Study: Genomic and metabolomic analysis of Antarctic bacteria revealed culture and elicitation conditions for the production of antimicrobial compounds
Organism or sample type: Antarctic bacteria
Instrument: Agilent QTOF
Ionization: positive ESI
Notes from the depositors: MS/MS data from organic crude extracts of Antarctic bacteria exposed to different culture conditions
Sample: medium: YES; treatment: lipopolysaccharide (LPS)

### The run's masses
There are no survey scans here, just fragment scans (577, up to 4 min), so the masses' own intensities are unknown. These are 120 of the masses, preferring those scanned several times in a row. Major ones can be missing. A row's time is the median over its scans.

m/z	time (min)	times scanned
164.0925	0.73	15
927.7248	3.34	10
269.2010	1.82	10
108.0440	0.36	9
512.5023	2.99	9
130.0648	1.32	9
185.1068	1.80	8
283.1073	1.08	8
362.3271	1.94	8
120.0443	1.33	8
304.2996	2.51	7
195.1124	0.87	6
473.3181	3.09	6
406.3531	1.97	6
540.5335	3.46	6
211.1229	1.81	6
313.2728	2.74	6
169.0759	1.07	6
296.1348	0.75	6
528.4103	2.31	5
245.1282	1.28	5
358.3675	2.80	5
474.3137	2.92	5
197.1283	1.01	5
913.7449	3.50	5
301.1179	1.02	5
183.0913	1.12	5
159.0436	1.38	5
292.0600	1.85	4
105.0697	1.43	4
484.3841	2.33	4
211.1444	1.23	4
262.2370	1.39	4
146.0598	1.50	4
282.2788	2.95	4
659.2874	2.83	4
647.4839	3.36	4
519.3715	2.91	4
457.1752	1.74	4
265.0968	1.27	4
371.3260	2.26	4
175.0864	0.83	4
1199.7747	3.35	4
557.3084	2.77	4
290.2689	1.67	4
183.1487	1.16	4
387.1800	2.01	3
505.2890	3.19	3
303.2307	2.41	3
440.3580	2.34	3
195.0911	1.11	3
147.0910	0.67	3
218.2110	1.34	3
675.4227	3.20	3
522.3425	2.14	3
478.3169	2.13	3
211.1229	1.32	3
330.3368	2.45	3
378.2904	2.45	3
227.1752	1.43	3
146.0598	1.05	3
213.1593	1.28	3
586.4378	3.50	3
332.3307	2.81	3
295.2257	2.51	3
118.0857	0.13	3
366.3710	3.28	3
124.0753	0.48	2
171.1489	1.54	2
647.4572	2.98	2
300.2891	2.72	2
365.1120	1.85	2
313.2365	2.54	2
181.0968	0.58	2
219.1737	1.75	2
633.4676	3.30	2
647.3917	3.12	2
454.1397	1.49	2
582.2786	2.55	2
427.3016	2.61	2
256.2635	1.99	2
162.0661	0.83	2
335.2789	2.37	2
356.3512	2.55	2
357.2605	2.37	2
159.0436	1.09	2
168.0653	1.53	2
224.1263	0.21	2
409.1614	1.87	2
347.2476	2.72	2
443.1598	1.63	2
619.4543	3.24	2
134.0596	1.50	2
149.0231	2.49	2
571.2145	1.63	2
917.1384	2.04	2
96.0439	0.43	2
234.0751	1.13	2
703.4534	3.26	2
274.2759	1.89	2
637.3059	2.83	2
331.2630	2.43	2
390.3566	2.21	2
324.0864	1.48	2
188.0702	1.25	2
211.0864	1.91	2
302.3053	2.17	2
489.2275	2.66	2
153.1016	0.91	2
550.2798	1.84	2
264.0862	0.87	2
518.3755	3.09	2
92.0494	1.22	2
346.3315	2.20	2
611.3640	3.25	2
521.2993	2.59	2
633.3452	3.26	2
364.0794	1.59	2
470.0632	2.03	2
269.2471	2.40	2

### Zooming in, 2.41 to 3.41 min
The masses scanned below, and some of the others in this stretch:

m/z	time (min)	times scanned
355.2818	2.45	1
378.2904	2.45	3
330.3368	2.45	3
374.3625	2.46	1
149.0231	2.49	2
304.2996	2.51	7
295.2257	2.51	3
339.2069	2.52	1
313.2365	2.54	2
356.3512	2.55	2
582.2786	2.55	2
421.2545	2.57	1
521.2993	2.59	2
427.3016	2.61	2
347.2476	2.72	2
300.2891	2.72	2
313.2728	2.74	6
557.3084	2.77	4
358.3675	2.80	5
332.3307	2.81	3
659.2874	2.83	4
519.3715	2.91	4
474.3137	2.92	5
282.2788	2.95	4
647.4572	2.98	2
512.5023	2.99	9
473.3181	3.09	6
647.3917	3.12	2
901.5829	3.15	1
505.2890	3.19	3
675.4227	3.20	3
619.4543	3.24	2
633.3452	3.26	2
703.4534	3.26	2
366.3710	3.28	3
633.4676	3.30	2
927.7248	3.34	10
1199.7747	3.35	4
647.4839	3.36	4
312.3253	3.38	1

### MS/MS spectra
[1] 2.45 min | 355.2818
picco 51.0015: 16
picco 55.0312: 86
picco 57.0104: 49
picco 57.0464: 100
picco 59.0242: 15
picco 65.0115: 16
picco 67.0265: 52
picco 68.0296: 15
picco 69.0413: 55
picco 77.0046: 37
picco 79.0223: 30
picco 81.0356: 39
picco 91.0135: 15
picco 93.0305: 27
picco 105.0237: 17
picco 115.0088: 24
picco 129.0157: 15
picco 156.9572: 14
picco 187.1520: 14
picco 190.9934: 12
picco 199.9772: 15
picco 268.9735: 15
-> Ion formula probably C21H39O4+. This scan alone may not settle the call. Some main peaks are unassigned, so the spectrum may be mixed.

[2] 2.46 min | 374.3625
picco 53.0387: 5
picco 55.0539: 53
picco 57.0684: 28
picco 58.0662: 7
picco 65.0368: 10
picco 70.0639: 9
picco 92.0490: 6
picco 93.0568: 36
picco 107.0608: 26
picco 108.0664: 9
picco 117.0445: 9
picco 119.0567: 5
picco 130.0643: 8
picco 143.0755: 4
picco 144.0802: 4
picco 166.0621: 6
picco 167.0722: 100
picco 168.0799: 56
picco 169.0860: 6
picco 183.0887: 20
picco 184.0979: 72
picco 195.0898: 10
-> Ion formula probably C22H48NO3+. This ion alone may not settle the call.

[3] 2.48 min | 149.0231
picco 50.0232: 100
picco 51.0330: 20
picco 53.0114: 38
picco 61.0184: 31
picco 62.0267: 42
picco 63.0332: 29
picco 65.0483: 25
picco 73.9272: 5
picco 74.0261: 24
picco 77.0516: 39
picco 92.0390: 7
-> Ion formula probably C8H5O3+. Some main peaks are unassigned, so the spectrum may be mixed.

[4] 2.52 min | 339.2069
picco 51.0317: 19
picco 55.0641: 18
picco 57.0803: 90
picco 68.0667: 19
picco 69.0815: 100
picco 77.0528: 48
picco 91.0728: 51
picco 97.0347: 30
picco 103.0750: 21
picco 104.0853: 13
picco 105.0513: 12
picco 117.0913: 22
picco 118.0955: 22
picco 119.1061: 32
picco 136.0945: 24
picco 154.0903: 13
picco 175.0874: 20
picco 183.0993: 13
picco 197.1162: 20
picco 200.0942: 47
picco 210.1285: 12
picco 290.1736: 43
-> Ion formula probably C21H27N2O2+. This scan alone may not settle the call. Some main peaks are unassigned, so the spectrum may be mixed.

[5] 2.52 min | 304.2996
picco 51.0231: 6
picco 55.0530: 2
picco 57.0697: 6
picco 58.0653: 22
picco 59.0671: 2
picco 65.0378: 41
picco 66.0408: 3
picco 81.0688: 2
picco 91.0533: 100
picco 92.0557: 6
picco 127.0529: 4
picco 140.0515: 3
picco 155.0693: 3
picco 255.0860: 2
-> [M]+ of C21H38N; probably Benzododecinium, CCCCCCCCCCCC[N+](C)(C)Cc1ccccc1 or a near isomer. (p = 0.89).
Peak formulas, by exact mass: 51.0231 C4H3+ | 57.0697 C4H9+ | 58.0653 C3H8N+ | 65.0378 C5H5+ | 91.0533 C7H7+

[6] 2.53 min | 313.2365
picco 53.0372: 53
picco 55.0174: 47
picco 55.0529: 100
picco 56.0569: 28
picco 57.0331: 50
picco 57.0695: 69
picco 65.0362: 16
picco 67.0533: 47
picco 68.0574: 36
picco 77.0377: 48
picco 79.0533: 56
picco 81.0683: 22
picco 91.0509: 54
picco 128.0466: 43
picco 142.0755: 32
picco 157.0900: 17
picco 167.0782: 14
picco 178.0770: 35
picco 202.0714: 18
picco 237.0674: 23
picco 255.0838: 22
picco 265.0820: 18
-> Ion formula probably C18H33O4+. (p = 0.69).
Peak formulas, by exact mass: 53.0372 C4H5+ | 55.0174 C3H3O+ | 55.0529 C4H7+ | 57.0331 C3H5O+ | 57.0695 C4H9+ | 67.0533 C5H7+ | 77.0377 C6H5+ | 79.0533 C6H7+ | 81.0683 C6H9+

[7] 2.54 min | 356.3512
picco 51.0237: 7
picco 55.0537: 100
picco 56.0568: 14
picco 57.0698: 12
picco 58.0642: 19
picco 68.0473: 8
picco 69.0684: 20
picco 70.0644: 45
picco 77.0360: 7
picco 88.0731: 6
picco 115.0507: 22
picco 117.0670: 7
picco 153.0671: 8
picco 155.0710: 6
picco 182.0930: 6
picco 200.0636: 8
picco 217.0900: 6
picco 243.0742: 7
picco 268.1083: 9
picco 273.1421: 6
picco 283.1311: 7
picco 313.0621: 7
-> Ion formula probably C22H46NO2+. (p = 0.82).
Peak formulas, by exact mass: 51.0237 C4H3+ | 55.0537 C4H7+ | 57.0698 C4H9+ | 58.0642 C3H8N+ | 69.0684 C5H9+ | 70.0644 C4H8N+
Ranked candidates for C22H45NO2 [M+H]+: n-oleyldiethanolamine, CCCCCCCCC=CCCCCCCCCN(CCO)CCO 0.07 | other 0.93

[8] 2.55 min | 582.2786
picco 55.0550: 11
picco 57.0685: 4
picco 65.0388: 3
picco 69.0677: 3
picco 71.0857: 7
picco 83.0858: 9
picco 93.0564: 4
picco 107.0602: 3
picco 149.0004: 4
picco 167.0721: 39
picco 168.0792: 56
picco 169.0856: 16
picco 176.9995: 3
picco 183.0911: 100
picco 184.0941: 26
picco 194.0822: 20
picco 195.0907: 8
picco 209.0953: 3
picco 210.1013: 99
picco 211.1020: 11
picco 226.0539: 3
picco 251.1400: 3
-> By mass alone: 83.0858 C6H11+, 71.0857 C5H11+, 55.0550 C4H7+.

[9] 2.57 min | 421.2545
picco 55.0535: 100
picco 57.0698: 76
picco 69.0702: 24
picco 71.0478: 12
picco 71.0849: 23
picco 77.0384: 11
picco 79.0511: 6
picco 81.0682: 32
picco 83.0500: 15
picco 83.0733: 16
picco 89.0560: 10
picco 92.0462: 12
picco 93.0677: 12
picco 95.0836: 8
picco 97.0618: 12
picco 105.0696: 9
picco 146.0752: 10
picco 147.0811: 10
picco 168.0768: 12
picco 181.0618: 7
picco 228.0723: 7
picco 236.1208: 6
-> By mass alone: 83.0500 C5H7O+, 71.0849 C5H11+, 69.0702 C5H9+, 57.0698 C4H9+, 55.0535 C4H7+.

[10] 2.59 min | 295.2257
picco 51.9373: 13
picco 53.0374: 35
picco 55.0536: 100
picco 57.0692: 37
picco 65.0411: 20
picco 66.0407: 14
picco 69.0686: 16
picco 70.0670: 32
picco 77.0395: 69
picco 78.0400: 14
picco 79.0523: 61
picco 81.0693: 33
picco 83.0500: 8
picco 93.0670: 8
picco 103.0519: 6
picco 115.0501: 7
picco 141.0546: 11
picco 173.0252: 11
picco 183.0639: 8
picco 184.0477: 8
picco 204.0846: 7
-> By mass alone: 83.0500 C5H7O+, 69.0686 C5H9+, 57.0692 C4H9+, 55.0536 C4H7+.

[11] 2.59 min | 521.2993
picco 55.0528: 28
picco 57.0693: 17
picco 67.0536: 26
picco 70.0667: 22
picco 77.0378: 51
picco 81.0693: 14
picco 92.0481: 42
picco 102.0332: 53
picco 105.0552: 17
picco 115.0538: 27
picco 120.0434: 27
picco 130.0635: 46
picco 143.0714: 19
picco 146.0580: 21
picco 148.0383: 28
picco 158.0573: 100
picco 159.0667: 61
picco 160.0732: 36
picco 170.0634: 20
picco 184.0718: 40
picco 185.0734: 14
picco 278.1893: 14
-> By mass alone: 57.0693 C4H9+, 55.0528 C4H7+. Candidate ion formulas, none certain: C31H41N2O5+ 0.08.

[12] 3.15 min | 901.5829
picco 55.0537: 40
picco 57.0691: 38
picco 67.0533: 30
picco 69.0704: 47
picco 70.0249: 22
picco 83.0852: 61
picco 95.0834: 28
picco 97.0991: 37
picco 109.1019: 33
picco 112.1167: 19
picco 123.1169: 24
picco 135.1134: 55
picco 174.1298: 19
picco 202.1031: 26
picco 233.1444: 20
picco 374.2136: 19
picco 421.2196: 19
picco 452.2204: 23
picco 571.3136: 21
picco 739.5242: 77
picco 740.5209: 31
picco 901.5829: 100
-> By mass alone: 123.1169 C9H15+, 109.1019 C8H13+, 83.0852 C6H11+, 69.0704 C5H9+, 57.0691 C4H9+, 55.0537 C4H7+.

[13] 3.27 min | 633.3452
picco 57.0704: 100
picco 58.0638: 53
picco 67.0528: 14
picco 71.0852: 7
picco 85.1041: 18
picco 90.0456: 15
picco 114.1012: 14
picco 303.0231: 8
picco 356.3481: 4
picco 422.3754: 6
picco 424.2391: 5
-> Likely formula C40H51O3P ([M+Na]+, ion C40H51NaO3P+). This ion alone may not settle the call. (p = 0.91).
Peak formulas, by exact mass: 57.0704 C4H9+ | 71.0852 C5H11+

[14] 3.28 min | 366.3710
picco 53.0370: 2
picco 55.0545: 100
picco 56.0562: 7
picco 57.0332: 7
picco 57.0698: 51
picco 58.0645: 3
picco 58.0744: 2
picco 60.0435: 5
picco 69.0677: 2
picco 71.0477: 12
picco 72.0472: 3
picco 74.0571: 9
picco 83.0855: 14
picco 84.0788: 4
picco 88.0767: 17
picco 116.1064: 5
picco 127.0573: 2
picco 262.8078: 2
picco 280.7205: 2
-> Level 4: C24H47NO | [M+H]+.
Peak formulas, by exact mass: 55.0545 C4H7+ | 57.0332 C3H5O+ | 57.0698 C4H9+ | 60.0435 C2H6NO+ | 71.0477 C4H7O+ | 83.0855 C6H11+ | 88.0767 C4H10NO+ | 116.1064 C6H14NO+

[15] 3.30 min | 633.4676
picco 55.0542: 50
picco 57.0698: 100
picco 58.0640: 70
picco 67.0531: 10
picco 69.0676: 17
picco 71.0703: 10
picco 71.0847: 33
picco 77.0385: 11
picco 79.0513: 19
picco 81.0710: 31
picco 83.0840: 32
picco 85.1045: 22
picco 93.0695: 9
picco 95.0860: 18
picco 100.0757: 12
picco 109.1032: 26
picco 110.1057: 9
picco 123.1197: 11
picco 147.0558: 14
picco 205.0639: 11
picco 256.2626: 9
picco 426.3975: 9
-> By mass alone: 95.0860 C7H11+, 83.0840 C6H11+, 81.0710 C6H9+, 77.0385 C6H5+, 71.0847 C5H11+, 58.0640 C3H8N+, 57.0698 C4H9+, 55.0542 C4H7+.

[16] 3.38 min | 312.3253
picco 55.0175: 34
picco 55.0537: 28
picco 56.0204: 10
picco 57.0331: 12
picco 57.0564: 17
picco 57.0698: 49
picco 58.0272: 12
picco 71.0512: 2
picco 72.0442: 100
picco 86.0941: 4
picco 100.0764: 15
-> Likely formula C20H41NO ([M+H]+, ion C20H42NO+). (p = 0.97).
Peak formulas, by exact mass: 55.0175 C3H3O+ | 55.0537 C4H7+ | 57.0331 C3H5O+ | 57.0698 C4H9+ | 58.0272 C2H4NO+ | 72.0442 C3H6NO+ | 100.0764 C5H10NO+
Ranked candidates for C20H41NO [M+H]+: N,N-dimethyloctadecanamide, CCCCCCCCCCCCCCCCCC(=O)N(C)C 0.43 | other 0.57

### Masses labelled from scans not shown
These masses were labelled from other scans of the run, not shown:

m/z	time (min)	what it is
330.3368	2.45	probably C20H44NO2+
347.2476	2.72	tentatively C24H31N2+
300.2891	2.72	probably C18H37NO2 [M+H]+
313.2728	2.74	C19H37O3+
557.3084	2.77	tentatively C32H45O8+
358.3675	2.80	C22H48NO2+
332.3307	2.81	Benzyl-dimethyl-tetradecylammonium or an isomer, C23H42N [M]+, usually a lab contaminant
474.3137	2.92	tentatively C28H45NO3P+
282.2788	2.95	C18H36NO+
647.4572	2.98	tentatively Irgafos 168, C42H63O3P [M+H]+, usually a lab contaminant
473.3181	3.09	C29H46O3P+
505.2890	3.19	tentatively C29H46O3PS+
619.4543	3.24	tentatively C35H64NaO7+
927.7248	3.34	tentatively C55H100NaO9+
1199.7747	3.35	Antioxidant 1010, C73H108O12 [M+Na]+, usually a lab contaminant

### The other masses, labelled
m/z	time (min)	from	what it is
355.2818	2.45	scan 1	tentatively C21H39O4+ (the spectrum may be mixed)
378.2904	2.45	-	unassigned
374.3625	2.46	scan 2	tentatively C22H48NO3+
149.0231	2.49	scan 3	tentatively C8H5O3+ (the spectrum may be mixed)
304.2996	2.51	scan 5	likely Benzododecinium or an isomer, C21H38N [M]+, usually a lab contaminant
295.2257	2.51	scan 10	unassigned
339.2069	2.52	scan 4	tentatively C21H27N2O2+ (the spectrum may be mixed)
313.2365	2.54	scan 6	tentatively C18H33O4+
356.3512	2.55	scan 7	tentatively C22H46NO2+
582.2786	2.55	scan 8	unassigned
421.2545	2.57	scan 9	unassigned
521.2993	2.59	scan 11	unassigned
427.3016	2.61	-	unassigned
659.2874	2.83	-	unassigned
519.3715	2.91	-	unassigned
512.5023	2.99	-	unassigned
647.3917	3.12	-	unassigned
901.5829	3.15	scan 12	unassigned
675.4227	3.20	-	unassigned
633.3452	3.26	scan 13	probably C40H51O3P [M+Na]+
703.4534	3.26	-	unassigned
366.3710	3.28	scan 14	probably C24H47NO [M+H]+
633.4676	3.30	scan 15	unassigned
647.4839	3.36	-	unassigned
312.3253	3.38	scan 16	probably C20H41NO [M+H]+